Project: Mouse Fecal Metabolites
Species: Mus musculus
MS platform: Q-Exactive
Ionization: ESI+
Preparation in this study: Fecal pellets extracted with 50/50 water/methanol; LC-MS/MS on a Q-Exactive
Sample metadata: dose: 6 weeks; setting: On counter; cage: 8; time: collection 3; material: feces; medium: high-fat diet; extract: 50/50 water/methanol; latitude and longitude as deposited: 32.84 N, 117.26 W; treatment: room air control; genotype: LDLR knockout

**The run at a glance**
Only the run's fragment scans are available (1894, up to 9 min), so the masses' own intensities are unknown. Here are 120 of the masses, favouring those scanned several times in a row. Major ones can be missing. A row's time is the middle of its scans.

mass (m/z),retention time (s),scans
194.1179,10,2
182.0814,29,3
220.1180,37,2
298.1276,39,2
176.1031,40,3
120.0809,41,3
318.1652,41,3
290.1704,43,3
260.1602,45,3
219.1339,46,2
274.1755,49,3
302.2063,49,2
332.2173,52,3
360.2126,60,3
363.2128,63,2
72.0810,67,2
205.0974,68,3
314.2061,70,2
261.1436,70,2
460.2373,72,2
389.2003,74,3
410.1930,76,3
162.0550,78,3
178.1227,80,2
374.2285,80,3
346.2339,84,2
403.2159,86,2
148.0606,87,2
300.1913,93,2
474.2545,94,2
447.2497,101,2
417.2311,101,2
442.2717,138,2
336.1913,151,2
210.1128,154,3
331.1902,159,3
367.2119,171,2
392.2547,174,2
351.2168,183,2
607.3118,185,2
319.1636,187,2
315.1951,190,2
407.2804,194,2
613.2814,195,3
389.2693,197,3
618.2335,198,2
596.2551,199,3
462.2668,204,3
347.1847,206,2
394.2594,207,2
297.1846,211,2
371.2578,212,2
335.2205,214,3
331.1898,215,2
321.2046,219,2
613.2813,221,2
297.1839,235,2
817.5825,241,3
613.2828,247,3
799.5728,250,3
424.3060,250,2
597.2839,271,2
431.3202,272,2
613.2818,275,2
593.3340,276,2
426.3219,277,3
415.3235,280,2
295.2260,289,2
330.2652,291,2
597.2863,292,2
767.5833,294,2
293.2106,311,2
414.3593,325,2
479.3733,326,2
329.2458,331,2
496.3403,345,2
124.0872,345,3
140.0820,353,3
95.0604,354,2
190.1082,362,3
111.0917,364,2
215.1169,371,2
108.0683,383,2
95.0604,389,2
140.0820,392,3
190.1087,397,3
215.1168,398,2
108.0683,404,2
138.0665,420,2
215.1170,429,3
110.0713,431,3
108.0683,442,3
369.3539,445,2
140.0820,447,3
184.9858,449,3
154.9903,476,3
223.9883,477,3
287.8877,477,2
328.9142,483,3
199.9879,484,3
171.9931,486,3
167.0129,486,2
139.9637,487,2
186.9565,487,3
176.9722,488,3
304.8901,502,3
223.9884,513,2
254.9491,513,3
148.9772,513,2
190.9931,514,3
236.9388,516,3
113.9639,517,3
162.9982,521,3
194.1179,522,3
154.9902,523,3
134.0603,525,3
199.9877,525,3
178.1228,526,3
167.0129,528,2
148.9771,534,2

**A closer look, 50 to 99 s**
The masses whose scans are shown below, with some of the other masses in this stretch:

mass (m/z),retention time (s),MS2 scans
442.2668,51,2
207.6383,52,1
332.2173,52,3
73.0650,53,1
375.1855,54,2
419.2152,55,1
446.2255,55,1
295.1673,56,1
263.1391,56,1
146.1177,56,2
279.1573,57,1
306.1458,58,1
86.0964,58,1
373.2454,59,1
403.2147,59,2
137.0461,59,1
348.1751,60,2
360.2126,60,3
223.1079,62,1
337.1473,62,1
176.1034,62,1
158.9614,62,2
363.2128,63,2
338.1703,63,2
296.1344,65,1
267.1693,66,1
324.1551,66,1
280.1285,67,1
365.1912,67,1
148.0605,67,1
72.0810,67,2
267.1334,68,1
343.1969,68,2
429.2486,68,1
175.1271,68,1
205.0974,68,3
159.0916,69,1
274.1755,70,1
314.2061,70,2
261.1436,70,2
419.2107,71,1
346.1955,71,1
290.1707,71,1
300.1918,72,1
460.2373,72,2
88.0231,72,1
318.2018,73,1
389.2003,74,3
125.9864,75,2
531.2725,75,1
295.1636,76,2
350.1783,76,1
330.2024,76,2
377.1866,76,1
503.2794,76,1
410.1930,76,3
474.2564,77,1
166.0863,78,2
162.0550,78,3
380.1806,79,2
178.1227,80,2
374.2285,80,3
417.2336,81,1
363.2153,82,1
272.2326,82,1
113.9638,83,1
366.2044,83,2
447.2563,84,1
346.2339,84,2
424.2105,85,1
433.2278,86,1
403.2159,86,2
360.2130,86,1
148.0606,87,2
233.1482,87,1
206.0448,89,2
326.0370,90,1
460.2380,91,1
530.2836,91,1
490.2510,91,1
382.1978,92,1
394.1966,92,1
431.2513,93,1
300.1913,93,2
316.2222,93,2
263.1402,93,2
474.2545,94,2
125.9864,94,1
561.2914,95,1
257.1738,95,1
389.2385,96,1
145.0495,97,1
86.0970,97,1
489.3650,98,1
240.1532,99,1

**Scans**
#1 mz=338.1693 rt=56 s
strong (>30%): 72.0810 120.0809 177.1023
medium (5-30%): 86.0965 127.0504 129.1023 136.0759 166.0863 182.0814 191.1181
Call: [M+H]+ of C16H23N3O5; a weak lead is Thr-Ala-Phe, CC(NC(=O)C(N)C(C)O)C(=O)NC(Cc1ccccc1)C(=O)O or something close to it.
Peak formulas, by exact mass: 72.0810 C4H10N+; 86.0965 C5H12N+; 120.0809 C8H10N+; 127.0504 C5H7N2O2+; 129.1023 C6H13N2O+; 136.0759 C8H10NO+; 166.0863 C9H12NO2+; 177.1023 C10H13N2O+; 182.0814 C9H12NO3+; 191.1181 C11H15N2O+

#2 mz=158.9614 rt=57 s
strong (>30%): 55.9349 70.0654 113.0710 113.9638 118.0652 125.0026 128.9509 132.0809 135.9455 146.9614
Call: Reads as salt cluster ion.

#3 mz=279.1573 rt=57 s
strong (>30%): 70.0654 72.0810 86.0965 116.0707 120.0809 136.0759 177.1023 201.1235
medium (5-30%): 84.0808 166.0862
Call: By mass alone: 120.0809 C8H10N+, 116.0707 C5H10NO2+, 86.0965 C5H12N+, 84.0808 C5H10N+, 72.0810 C4H10N+, 70.0654 C4H8N+.

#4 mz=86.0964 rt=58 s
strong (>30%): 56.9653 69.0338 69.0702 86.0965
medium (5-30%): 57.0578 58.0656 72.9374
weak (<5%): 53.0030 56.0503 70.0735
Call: Ion C5H12N+, likely [M+H]+ of C5H11N; structure open.
Ranked candidates for C5H11N [M+H]+: Piperidine, C1CCNCC1 (0.08); pentan-2-imine, CCCC(C)=N (0.07); other (0.85)
Peak formulas, by exact mass: 56.0503 C3H6N+ loss of C2H6; 58.0656 C3H8N+ loss of C2H4; 69.0702 C5H9+ loss of NH3; 86.0965 precursor

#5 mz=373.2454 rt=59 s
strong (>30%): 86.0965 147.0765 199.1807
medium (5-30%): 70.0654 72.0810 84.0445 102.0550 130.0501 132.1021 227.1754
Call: [M+H]+ of C17H32N4O5; a weak lead is Ile-Ile-Gln, CCC(C)C(N)C(=O)NC(C(=O)NC(CCC(N)=O)C(=O)O)C(C)CC or something close to it. Class: Polypeptides.
Ranked candidates for C17H32N4O5 [M+H]+: Ile-Ile-Gln, CCC(C)C(N)C(=O)NC(C(=O)NC(CCC(N)=O)C(=O)O)C(C)CC (0.12); Ile-Leu-Gln, CCC(C)C(N)C(=O)NC(CC(C)C)C(=O)NC(CCC(N)=O)C(=O)O (0.04); Leu-Leu-Gln, CC(C)CC(N)C(=O)NC(CC(C)C)C(=O)NC(CCC(N)=O)C(=O)O (0.03); other (0.81)
Peak formulas, by exact mass: 70.0654 C4H8N+; 72.0810 C4H10N+; 84.0445 C4H6NO+; 86.0965 C5H12N+; 102.0550 C4H8NO2+; 130.0501 C5H8NO3+; 132.1021 C6H14NO2+; 147.0765 C5H11N2O3+; 199.1807 C11H23N2O+; 227.1754 C12H23N2O2+

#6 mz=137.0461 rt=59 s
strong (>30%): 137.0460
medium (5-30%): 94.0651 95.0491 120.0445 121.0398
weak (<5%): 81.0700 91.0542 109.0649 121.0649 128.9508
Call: Ion C5H5N4O+, likely [M+H]+ of C5H4N4O; structure open.

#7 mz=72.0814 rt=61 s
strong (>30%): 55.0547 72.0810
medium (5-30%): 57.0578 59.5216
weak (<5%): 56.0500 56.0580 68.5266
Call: Best ion formula, uncertain: C4H10N+.
Peak formulas, by exact mass: 55.0547 C4H7+ loss of NH3; 56.0500 C3H6N+ loss of CH4; 72.0810 precursor

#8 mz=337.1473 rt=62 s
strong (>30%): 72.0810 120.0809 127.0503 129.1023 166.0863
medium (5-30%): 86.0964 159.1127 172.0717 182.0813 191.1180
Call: Ion C15H21N4O5+, likely [M+H]+ of C15H20N4O5; structure open.
Ranked candidates for C15H20N4O5 [M+H]+: Gly-Asn-Phe, NCC(=O)NC(CC(N)=O)C(=O)NC(Cc1ccccc1)C(=O)O (0.26); Asn-Gly-Phe, NC(=O)CC(N)C(=O)NCC(=O)NC(Cc1ccccc1)C(=O)O (0.07); other (0.67)
Peak formulas, by exact mass: 72.0810 C4H10N+; 86.0964 C5H12N+; 120.0809 C8H10N+; 127.0503 C5H7N2O2+; 129.1023 C6H13N2O+; 159.1127 C7H15N2O2+; 166.0863 C9H12NO2+; 172.0717 C6H10N3O3+; 182.0813 C9H12NO3+; 191.1180 C11H15N2O+

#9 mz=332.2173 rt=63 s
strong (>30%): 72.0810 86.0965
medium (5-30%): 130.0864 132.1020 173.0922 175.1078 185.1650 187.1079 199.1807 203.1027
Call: [M+H]+ of C15H29N3O5; a weak lead is Leu-Ser-Ile, CCC(C)C(NC(=O)C(CO)NC(=O)C(N)CC(C)C)C(=O)O or something close to it.
Peak formulas, by exact mass: 72.0810 C4H10N+; 86.0965 C5H12N+; 130.0864 C6H12NO2+; 132.1020 C6H14NO2+; 173.0922 C7H13N2O3+; 175.1078 C7H15N2O3+; 185.1650 C10H21N2O+; 187.1079 C8H15N2O3+; 199.1807 C11H23N2O+; 203.1027 C8H15N2O4+

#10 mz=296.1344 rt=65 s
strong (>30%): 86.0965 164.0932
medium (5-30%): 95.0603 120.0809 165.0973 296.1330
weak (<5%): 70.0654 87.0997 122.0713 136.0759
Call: Ion C12H18N5O4+, likely [M+H]+ of C12H17N5O4; structure open. Class: Purine nucleosides.
Ranked candidates for C12H17N5O4 [M+H]+: N6,N6-Dimethyladenosine, CN(C)c1ncnc2c1ncn2C1OC(CO)C(O)C1O (0.21); n6-ethyladenosine, CCNc1ncnc2c1ncn2C1OC(CO)C(O)C1O (0.04); other (0.75)
Peak formulas, by exact mass: 86.0965 C5H12N+; 95.0603 C5H7N2+; 120.0809 C8H10N+; 164.0932 C7H10N5+; 296.1330 precursor

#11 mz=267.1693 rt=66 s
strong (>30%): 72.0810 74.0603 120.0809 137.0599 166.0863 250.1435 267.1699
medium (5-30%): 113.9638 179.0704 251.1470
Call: Tentatively COc1cc(CCC(=O)NCCCCN)ccc1O (C14H22N2O3, [M+H]+). Class: Phenols.
Ranked candidates for C14H22N2O3 [M+H]+: COc1cc(CCC(=O)NCCCCN)ccc1O (0.51); COc1ccc(CCC(=O)NCCCCN)cc1O (in silico) (0.04); other (0.45)
Peak formulas, by exact mass: 72.0810 C4H10N+; 74.0603 C3H8NO+; 120.0809 C8H10N+; 137.0599 C8H9O2+; 166.0863 C9H12NO2+; 179.0704 C10H11O3+ loss of C4H12N2; 250.1435 C14H20NO3+ loss of NH3; 267.1699 precursor

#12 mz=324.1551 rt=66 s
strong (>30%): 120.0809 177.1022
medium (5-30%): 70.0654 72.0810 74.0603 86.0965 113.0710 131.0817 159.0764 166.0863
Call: [M+H]+ of C15H21N3O5; a weak lead is Gly-Thr-Phe, CC(O)C(NC(=O)CN)C(=O)NC(Cc1ccccc1)C(=O)O or something close to it. Class: Carboxylic acids and derivatives.
Peak formulas, by exact mass: 70.0654 C4H8N+; 72.0810 C4H10N+; 74.0603 C3H8NO+; 86.0965 C5H12N+; 113.0710 C5H9N2O+; 120.0809 C8H10N+; 131.0817 C5H11N2O2+; 159.0764 C6H11N2O3+; 166.0863 C9H12NO2+; 177.1022 C10H13N2O+

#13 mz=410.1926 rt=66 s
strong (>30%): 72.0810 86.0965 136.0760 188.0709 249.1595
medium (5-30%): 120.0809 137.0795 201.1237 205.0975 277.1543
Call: Ion C19H28N3O7+, likely [M+H]+ of C19H27N3O7; structure open. Class: Polypeptides.
Ranked candidates for C19H27N3O7 [M+H]+: Leu-Tyr-Asp, CC(C)CC(N)C(=O)NC(Cc1ccc(O)cc1)C(=O)NC(CC(=O)O)C(=O)O (0.25); Ile-Tyr-Asp, CCC(C)C(N)C(=O)NC(Cc1ccc(O)cc1)C(=O)NC(CC(=O)O)C(=O)O (0.06); other (0.69)
Peak formulas, by exact mass: 72.0810 C4H10N+; 86.0965 C5H12N+; 120.0809 C8H10N+; 136.0760 C8H10NO+; 188.0709 C11H10NO2+; 201.1237 C9H17N2O3+; 205.0975 C11H13N2O2+; 249.1595 C14H21N2O2+; 277.1543 C15H21N2O3+

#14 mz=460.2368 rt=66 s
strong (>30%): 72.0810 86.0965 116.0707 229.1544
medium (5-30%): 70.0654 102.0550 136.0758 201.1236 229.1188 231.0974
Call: Ion C19H34N5O8+, likely [M+H]+ of C19H33N5O8; structure open.
Peak formulas, by exact mass: 70.0654 C4H8N+; 72.0810 C4H10N+; 86.0965 C5H12N+; 102.0550 C4H8NO2+; 116.0707 C5H10NO2+; 136.0758 C8H10NO+; 201.1236 C9H17N2O3+; 229.1188 C10H17N2O4+; 229.1544 C11H21N2O3+; 231.0974 C9H15N2O5+

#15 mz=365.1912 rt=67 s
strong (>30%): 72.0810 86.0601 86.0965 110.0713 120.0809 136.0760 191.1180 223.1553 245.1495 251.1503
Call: Ion C15H29N2O8+, likely [M+H]+ of C15H28N2O8; structure open. Class: Carboxylic acids and derivatives. A better scan would help confirm this.
Peak formulas, by exact mass: 72.0810 C4H10N+; 86.0601 C4H8NO+; 86.0965 C5H12N+; 120.0809 C8H10N+; 136.0760 C8H10NO+; 191.1180 C11H15N2O+; 223.1553 C10H23O5+; 245.1495 C11H21N2O4+; 251.1503 C11H23O6+

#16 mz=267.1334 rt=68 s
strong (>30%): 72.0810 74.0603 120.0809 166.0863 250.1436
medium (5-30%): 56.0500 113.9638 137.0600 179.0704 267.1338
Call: Likely H-Thr-Phe-OH, CC(O)C(N)C(=O)NC(Cc1ccccc1)C(=O)O or a close isomer (C13H18N2O4, [M+H]+). Class: Carboxylic acids and derivatives.
Peak formulas, by exact mass: 56.0500 C3H6N+; 72.0810 C4H10N+; 74.0603 C3H8NO+; 120.0809 C8H10N+; 137.0600 C8H9O2+; 166.0863 C9H12NO2+; 179.0704 C10H11O3+ loss of C3H8N2O; 267.1338 precursor

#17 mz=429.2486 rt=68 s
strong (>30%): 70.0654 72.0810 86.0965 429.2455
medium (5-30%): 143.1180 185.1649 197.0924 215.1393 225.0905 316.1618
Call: Best ion formula, uncertain: C18H33N6O6+. A better scan would help confirm this.
Peak formulas, by exact mass: 70.0654 C4H8N+; 72.0810 C4H10N+; 86.0965 C5H12N+; 143.1180 C7H15N2O+; 185.1649 C10H21N2O+; 197.0924 C9H13N2O3+; 215.1393 C10H19N2O3+; 316.1618 C12H22N5O5+; 429.2455 precursor

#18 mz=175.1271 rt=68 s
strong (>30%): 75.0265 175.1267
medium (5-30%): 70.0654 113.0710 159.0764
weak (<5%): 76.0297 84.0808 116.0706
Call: Best ion formula, uncertain: C8H19N2S+.
Peak formulas, by exact mass: 70.0654 C4H8N+; 75.0265 C3H7S+; 175.1267 precursor

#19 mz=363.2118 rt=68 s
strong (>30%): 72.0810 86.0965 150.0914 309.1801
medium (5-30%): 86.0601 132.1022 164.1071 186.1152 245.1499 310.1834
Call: Ion C16H31N2O7+, likely [M+H]+ of C16H30N2O7; structure open.
Peak formulas, by exact mass: 72.0810 C4H10N+; 86.0601 C4H8NO+; 86.0965 C5H12N+; 132.1022 C6H14NO2+; 150.0914 C9H12NO+; 164.1071 C10H14NO+; 186.1152 C12H14N2+•; 245.1499 C11H21N2O4+; 309.1801 C16H25N2O4+ loss of 3 H2O

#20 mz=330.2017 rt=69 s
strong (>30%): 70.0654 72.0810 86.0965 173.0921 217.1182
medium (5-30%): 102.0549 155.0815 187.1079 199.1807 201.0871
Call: Ion C15H28N3O5+, likely [M+H]+ of C15H27N3O5; structure open.
Peak formulas, by exact mass: 70.0654 C4H8N+; 72.0810 C4H10N+; 86.0965 C5H12N+; 102.0549 C4H8NO2+; 155.0815 C7H11N2O2+; 173.0921 C7H13N2O3+; 187.1079 C8H15N2O3+; 199.1807 C11H23N2O+; 201.0871 C8H13N2O4+; 217.1182 C9H17N2O4+

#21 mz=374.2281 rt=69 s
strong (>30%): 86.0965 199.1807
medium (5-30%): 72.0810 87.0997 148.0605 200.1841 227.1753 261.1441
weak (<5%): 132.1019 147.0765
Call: Ion C17H32N3O6+, likely [M+H]+ of C17H31N3O6; structure open.
Ranked candidates for C17H31N3O6 [M+H]+: Leu-Leu-Glu, CC(C)CC(N)C(=O)NC(CC(C)C)C(=O)NC(CCC(=O)O)C(=O)O (0.11); Ile-Leu-Glu, CCC(C)C(N)C(=O)NC(CC(C)C)C(=O)NC(CCC(=O)O)C(=O)O (0.06); Ile-Ile-Glu, CCC(C)C(N)C(=O)NC(C(=O)NC(CCC(=O)O)C(=O)O)C(C)CC (0.04); other (0.79)
Peak formulas, by exact mass: 72.0810 C4H10N+; 86.0965 C5H12N+; 132.1019 C6H14NO2+; 147.0765 C5H11N2O3+; 148.0605 C5H10NO4+; 199.1807 C11H23N2O+; 227.1753 C12H23N2O2+; 261.1441 C11H21N2O5+

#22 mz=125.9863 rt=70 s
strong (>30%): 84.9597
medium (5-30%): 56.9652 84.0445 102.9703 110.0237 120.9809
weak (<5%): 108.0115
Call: Reads as calcium adduct ion (CaC3H4NO2+).

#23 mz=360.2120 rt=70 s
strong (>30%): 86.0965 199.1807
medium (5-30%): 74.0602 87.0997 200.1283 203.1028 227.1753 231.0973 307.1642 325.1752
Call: [M+H]+ of C16H29N3O6; a weak lead is Leu-Asp-Ile, CCC(C)C(NC(=O)C(CC(=O)O)NC(=O)C(N)CC(C)C)C(=O)O or something close to it.
Peak formulas, by exact mass: 74.0602 C3H8NO+; 86.0965 C5H12N+; 199.1807 C11H23N2O+; 200.1283 C10H18NO3+; 203.1028 C8H15N2O4+; 227.1753 C12H23N2O2+; 231.0973 C9H15N2O5+; 307.1642 C16H23N2O4+ loss of 2 H2O + NH3; 325.1752 C16H25N2O5+ loss of H2O + NH3

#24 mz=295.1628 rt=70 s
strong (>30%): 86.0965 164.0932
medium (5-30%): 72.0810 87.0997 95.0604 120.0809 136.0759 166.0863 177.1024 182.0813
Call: Ion C15H23N2O4+, likely [M+H]+ of C15H22N2O4; structure open. Class: Carboxylic acids and derivatives.
Ranked candidates for C15H22N2O4 [M+H]+: Ile-Tyr, CCC(C)C(N)C(=O)NC(Cc1ccc(O)cc1)C(=O)O (0.27); H-Leu-Tyr-OH, CC(C)CC(N)C(=O)NC(Cc1ccc(O)cc1)C(=O)O (0.11); other (0.62)
Peak formulas, by exact mass: 72.0810 C4H10N+; 86.0965 C5H12N+; 95.0604 C5H7N2+; 120.0809 C8H10N+; 136.0759 C8H10NO+; 166.0863 C9H12NO2+; 177.1024 C10H13N2O+; 182.0813 C9H12NO3+

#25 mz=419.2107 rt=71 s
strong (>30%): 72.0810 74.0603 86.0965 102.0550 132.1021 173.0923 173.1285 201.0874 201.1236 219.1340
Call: Best ion formula, uncertain: C17H31N4O8+. A better scan would help confirm this.
Peak formulas, by exact mass: 72.0810 C4H10N+; 74.0603 C3H8NO+; 86.0965 C5H12N+; 102.0550 C4H8NO2+; 132.1021 C6H14NO2+; 173.0923 C7H13N2O3+; 173.1285 C8H17N2O2+; 201.0874 C8H13N2O4+; 201.1236 C9H17N2O3+; 219.1340 C9H19N2O4+

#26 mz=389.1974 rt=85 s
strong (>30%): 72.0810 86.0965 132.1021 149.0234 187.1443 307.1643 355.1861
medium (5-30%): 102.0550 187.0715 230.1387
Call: By mass alone: 102.0550 C4H8NO2+, 86.0965 C5H12N+, 72.0810 C4H10N+.

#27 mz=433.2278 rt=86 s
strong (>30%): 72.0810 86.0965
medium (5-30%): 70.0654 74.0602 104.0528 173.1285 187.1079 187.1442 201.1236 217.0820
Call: Ion C18H33N4O8+, likely [M+H]+ of C18H32N4O8; structure open.
Peak formulas, by exact mass: 70.0654 C4H8N+; 72.0810 C4H10N+; 74.0602 C3H8NO+; 86.0965 C5H12N+; 173.1285 C8H17N2O2+; 187.1079 C8H15N2O3+; 187.1442 C9H19N2O2+; 201.1236 C9H17N2O3+; 217.0820 C8H13N2O5+

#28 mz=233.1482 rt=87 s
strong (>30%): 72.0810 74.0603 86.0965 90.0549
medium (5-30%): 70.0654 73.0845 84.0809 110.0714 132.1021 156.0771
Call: Ion C10H21N2O4+, likely [M+H]+ of C10H20N2O4; structure open. Class: Carboxylic acids and derivatives.
Ranked candidates for C10H20N2O4 [M+H]+: Threonylleucine, CC(C)CC(NC(=O)C(N)C(C)O)C(=O)O (0.12); Thr-Ile, CCC(C)C(NC(=O)C(N)C(C)O)C(=O)O (0.08); other (0.80)
Peak formulas, by exact mass: 70.0654 C4H8N+; 72.0810 C4H10N+; 74.0603 C3H8NO+; 84.0809 C5H10N+; 86.0965 C5H12N+; 90.0549 C3H8NO2+; 132.1021 C6H14NO2+

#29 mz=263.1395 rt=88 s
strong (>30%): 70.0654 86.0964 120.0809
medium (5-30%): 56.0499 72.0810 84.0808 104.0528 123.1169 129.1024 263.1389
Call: [M+H]+ of C14H18N2O3; a weak lead is Prolylyphenylalanine, O=C(O)C(Cc1ccccc1)NC(=O)C1CCCN1 or something close to it. Class: Carboxylic acids and derivatives.
Peak formulas, by exact mass: 56.0499 C3H6N+; 70.0654 C4H8N+; 72.0810 C4H10N+; 84.0808 C5H10N+; 86.0964 C5H12N+; 120.0809 C8H10N+; 123.1169 C9H15+; 129.1024 C6H13N2O+; 263.1389 precursor

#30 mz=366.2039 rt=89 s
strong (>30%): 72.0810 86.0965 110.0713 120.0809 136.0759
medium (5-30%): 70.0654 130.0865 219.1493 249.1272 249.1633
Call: [M+H]+ of C18H27N3O5; a weak lead is Leu-Tyr-Ala, CC(C)CC(N)C(=O)NC(Cc1ccc(O)cc1)C(=O)NC(C)C(=O)O or something close to it.
Ranked candidates for C18H27N3O5 [M+H]+: Leu-Tyr-Ala, CC(C)CC(N)C(=O)NC(Cc1ccc(O)cc1)C(=O)NC(C)C(=O)O (0.10); Ile-Tyr-Ala, CCC(C)C(N)C(=O)NC(Cc1ccc(O)cc1)C(=O)NC(C)C(=O)O (0.06); other (0.84)
Peak formulas, by exact mass: 70.0654 C4H8N+; 72.0810 C4H10N+; 86.0965 C5H12N+; 110.0713 C5H8N3+; 120.0809 C8H10N+; 130.0865 C6H12NO2+; 136.0759 C8H10NO+; 219.1493 C13H19N2O+; 249.1272 C16H15N3+•

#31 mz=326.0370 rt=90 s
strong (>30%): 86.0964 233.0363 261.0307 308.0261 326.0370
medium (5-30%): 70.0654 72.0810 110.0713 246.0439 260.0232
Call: [M+H]+ of C11H11N5O3S2, probably Urothion, CSc1c(C(O)CO)sc2nc3nc(N)[nH]c(=O)c3nc12. Class: Pteridines and derivatives.
Ranked candidates for C11H11N5O3S2 [M+H]+: Urothion, CSc1c(C(O)CO)sc2nc3nc(N)[nH]c(=O)c3nc12 (0.76); other (0.24)
Peak formulas, by exact mass: 70.0654 C4H8N+; 110.0713 C5H8N3+; 233.0363 C9H7N5OS+•; 246.0439 C10H8N5OS+ loss of CH4O2S; 260.0232 C10H6N5O2S+; 261.0307 C10H7N5O2S+•; 308.0261 C11H10N5O2S2+ loss of H2O; 326.0370 precursor

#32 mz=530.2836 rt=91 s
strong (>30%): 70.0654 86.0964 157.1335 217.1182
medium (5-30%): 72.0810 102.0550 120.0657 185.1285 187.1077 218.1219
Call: Best ion formula, uncertain: C23H40N5O9+. A better scan would help confirm this.
Peak formulas, by exact mass: 70.0654 C4H8N+; 72.0810 C4H10N+; 86.0964 C5H12N+; 102.0550 C4H8NO2+; 120.0657 C4H10NO3+; 157.1335 C8H17N2O+; 185.1285 C9H17N2O2+; 187.1077 C8H15N2O3+; 217.1182 C9H17N2O4+

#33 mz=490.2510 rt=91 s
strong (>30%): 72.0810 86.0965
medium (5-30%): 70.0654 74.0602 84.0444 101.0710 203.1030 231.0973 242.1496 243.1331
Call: By mass alone: 101.0710 C4H9N2O+, 86.0965 C5H12N+, 84.0444 C4H6NO+, 74.0602 C3H8NO+, 72.0810 C4H10N+, 70.0654 C4H8N+.

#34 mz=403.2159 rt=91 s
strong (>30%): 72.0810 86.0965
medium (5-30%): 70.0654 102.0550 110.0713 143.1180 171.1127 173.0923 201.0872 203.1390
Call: Ion C17H31N4O7+, likely [M+H]+ of C17H30N4O7; structure open.
Peak formulas, by exact mass: 70.0654 C4H8N+; 72.0810 C4H10N+; 86.0965 C5H12N+; 102.0550 C4H8NO2+; 110.0713 C5H8N3+; 143.1180 C7H15N2O+; 171.1127 C8H15N2O2+; 173.0923 C7H13N2O3+; 201.0872 C8H13N2O4+; 203.1390 C9H19N2O3+

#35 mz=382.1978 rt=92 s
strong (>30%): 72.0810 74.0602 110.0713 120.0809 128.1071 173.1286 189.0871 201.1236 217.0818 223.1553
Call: [M+H]+ of C18H27N3O6; a weak lead is Val-Thr-Tyr, CC(C)C(N)C(=O)NC(C(=O)NC(Cc1ccc(O)cc1)C(=O)O)C(C)O or something close to it. A better scan would help confirm this.
Ranked candidates for C18H27N3O6 [M+H]+: Val-Thr-Tyr, CC(C)C(N)C(=O)NC(C(=O)NC(Cc1ccc(O)cc1)C(=O)O)C(C)O (0.08); Thr-Val-Tyr, CC(C)C(NC(=O)C(N)C(C)O)C(=O)NC(Cc1ccc(O)cc1)C(=O)O (0.04); other (0.88)
Peak formulas, by exact mass: 72.0810 C4H10N+; 74.0602 C3H8NO+; 110.0713 C5H8N3+; 120.0809 C8H10N+; 128.1071 C7H14NO+; 173.1286 C8H17N2O2+; 189.0871 C7H13N2O4+; 201.1236 C9H17N2O3+; 217.0818 C8H13N2O5+; 223.1553 C10H23O5+

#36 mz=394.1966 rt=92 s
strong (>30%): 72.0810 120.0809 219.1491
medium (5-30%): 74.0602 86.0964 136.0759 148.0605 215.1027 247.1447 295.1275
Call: [M+H]+ of C19H27N3O6; a weak lead is Val-Phe-Glu, CC(C)C(N)C(=O)NC(Cc1ccccc1)C(=O)NC(CCC(=O)O)C(=O)O or something close to it.
Peak formulas, by exact mass: 72.0810 C4H10N+; 74.0602 C3H8NO+; 86.0964 C5H12N+; 120.0809 C8H10N+; 136.0759 C8H10NO+; 148.0605 C5H10NO4+; 215.1027 C9H15N2O4+; 219.1491 C13H19N2O+; 247.1447 C14H19N2O2+; 295.1275 C14H19N2O5+ loss of C5H9NO

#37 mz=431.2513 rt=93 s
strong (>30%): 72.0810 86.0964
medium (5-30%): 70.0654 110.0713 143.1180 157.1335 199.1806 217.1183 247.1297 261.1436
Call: [M+H]+ of C19H34N4O7; a weak lead is CCC(C)C(N)C(=O)NC(C)C(=O)NC(C(=O)NC(CCC(=O)O)C(=O)O)C(C)C or something close to it.
Peak formulas, by exact mass: 70.0654 C4H8N+; 72.0810 C4H10N+; 86.0964 C5H12N+; 110.0713 C5H8N3+; 143.1180 C7H15N2O+; 157.1335 C8H17N2O+; 199.1806 C11H23N2O+; 217.1183 C9H17N2O4+; 247.1297 C10H19N2O5+; 261.1436 C11H21N2O5+

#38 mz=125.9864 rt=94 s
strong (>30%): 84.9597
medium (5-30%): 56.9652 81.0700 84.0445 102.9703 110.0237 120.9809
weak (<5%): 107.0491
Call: Reads as calcium adduct ion (CaC3H4NO2+).

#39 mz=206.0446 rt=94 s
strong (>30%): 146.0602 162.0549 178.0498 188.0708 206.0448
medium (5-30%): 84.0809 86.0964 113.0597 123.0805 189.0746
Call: The ion is C10H8NO4+. A better scan would help confirm this.

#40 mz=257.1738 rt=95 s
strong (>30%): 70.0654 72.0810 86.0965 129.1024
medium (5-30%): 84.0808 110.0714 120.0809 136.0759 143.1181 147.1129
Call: By mass alone: 120.0809 C8H10N+, 86.0965 C5H12N+, 84.0808 C5H10N+, 72.0810 C4H10N+, 70.0654 C4H8N+.

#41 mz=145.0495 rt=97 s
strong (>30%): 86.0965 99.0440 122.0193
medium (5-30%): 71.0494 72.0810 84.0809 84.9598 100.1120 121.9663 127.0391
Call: Mass differences fit H2O to 127.0391, CH2O2 to 99.0440, C2H2O3 to 71.0494.

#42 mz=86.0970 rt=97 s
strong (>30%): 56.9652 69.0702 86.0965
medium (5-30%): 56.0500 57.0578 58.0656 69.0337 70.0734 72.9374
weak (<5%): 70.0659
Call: Ion C5H12N+, likely [M+H]+ of C5H11N; structure open.
Ranked candidates for C5H11N [M+H]+: Piperidine, C1CCNCC1 (0.16); pentan-2-imine, CCCC(C)=N (0.07); other (0.77)
Peak formulas, by exact mass: 56.0500 C3H6N+ loss of C2H6; 58.0656 C3H8N+ loss of C2H4; 69.0702 C5H9+ loss of NH3; 70.0659 C4H8N+ loss of CH4; 86.0965 precursor

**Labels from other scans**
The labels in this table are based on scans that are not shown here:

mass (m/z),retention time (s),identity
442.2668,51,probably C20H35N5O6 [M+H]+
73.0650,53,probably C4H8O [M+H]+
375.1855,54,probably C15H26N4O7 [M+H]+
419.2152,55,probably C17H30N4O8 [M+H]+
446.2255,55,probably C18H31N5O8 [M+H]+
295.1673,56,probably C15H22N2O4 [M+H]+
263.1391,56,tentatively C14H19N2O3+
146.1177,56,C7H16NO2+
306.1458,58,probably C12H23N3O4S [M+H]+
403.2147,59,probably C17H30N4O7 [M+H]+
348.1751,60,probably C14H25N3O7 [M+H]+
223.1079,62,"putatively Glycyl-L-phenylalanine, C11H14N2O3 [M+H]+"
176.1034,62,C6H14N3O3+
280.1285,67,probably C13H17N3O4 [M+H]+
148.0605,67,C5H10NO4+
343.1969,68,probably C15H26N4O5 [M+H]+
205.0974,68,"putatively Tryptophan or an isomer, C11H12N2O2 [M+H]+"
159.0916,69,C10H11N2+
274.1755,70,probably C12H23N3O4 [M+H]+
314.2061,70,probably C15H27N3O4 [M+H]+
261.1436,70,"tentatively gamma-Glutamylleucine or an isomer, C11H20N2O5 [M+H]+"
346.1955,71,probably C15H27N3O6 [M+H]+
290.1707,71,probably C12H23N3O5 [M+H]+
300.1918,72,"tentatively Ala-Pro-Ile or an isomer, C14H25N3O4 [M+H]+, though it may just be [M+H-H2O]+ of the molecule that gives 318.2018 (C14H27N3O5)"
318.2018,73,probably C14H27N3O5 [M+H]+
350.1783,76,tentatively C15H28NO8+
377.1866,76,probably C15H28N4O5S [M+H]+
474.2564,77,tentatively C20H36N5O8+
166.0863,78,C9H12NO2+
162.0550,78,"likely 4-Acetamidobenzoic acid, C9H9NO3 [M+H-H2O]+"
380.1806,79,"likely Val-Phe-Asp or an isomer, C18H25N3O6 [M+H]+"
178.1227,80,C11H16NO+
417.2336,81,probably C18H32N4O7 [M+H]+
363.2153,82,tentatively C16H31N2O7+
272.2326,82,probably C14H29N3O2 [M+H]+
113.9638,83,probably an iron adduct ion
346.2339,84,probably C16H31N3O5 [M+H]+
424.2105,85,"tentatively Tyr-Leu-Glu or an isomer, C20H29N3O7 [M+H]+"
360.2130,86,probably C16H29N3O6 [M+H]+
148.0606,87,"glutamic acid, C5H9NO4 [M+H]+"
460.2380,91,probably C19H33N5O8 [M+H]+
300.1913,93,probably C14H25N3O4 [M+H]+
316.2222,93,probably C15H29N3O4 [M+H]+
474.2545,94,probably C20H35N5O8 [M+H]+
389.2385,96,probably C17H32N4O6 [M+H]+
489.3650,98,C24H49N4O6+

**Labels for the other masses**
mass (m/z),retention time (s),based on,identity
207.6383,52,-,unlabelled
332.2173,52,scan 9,"tentatively Leu-Ser-Ile or an isomer, C15H29N3O5 [M+H]+"
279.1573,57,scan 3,unlabelled
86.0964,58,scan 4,probably C5H11N [M+H]+
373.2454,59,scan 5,"tentatively Ile-Ile-Gln or an isomer, C17H32N4O5 [M+H]+"
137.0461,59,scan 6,probably C5H4N4O [M+H]+
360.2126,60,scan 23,"tentatively Leu-Asp-Ile or an isomer, C16H29N3O6 [M+H]+"
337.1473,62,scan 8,probably C15H20N4O5 [M+H]+
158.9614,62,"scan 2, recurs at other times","probably a salt cluster ion (perhaps background, or a peak's tail)"
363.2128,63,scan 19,probably C16H30N2O7 [M+H]+
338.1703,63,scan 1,"tentatively Thr-Ala-Phe or an isomer, C16H23N3O5 [M+H]+"
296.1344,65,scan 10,probably C12H17N5O4 [M+H]+
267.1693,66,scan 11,"tentatively COc1cc(CCC(=O)NCCCCN)ccc1O, C14H22N2O3 [M+H]+"
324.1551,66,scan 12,"tentatively Gly-Thr-Phe or an isomer, C15H21N3O5 [M+H]+"
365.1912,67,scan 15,probably C15H28N2O8 [M+H]+
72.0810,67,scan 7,tentatively C4H10N+
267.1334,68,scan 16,"likely H-Thr-Phe-OH or an isomer, C13H18N2O4 [M+H]+"
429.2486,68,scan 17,tentatively C18H33N6O6+
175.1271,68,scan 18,tentatively C8H19N2S+
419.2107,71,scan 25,tentatively C17H31N4O8+
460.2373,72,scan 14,probably C19H33N5O8 [M+H]+
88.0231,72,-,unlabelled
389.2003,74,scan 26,unlabelled
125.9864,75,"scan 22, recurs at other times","probably a calcium adduct ion (perhaps background, or a peak's tail)"
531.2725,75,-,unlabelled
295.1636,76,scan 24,probably C15H22N2O4 [M+H]+
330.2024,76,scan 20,probably C15H27N3O5 [M+H]+
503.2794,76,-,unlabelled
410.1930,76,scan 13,probably C19H27N3O7 [M+H]+
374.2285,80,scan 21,probably C17H31N3O6 [M+H]+
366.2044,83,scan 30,"tentatively Leu-Tyr-Ala or an isomer, C18H27N3O5 [M+H]+"
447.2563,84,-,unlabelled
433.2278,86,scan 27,probably C18H32N4O8 [M+H]+
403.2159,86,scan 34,probably C17H30N4O7 [M+H]+
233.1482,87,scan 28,probably C10H20N2O4 [M+H]+
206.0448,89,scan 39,probably C10H8NO4+
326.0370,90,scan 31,"likely Urothion, C11H11N5O3S2 [M+H]+"
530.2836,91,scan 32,tentatively C23H40N5O9+
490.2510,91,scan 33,unlabelled
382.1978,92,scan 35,"tentatively Val-Thr-Tyr or an isomer, C18H27N3O6 [M+H]+"
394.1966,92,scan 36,"tentatively Val-Phe-Glu or an isomer, C19H27N3O6 [M+H]+"
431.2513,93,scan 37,"tentatively CCC(C)C(N)C(=O)NC(C)C(=O)NC(C(=O)NC(CCC(=O)O)C(=O)O)C(C)C or an isomer, C19H34N4O7 [M+H]+"
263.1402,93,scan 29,"tentatively Prolylyphenylalanine or an isomer, C14H18N2O3 [M+H]+"
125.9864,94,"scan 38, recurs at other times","probably a calcium adduct ion (perhaps background, or a peak's tail)"
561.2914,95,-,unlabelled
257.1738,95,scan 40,unlabelled
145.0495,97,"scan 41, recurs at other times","unlabelled (perhaps background, or a peak's tail)"
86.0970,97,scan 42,probably C5H11N [M+H]+
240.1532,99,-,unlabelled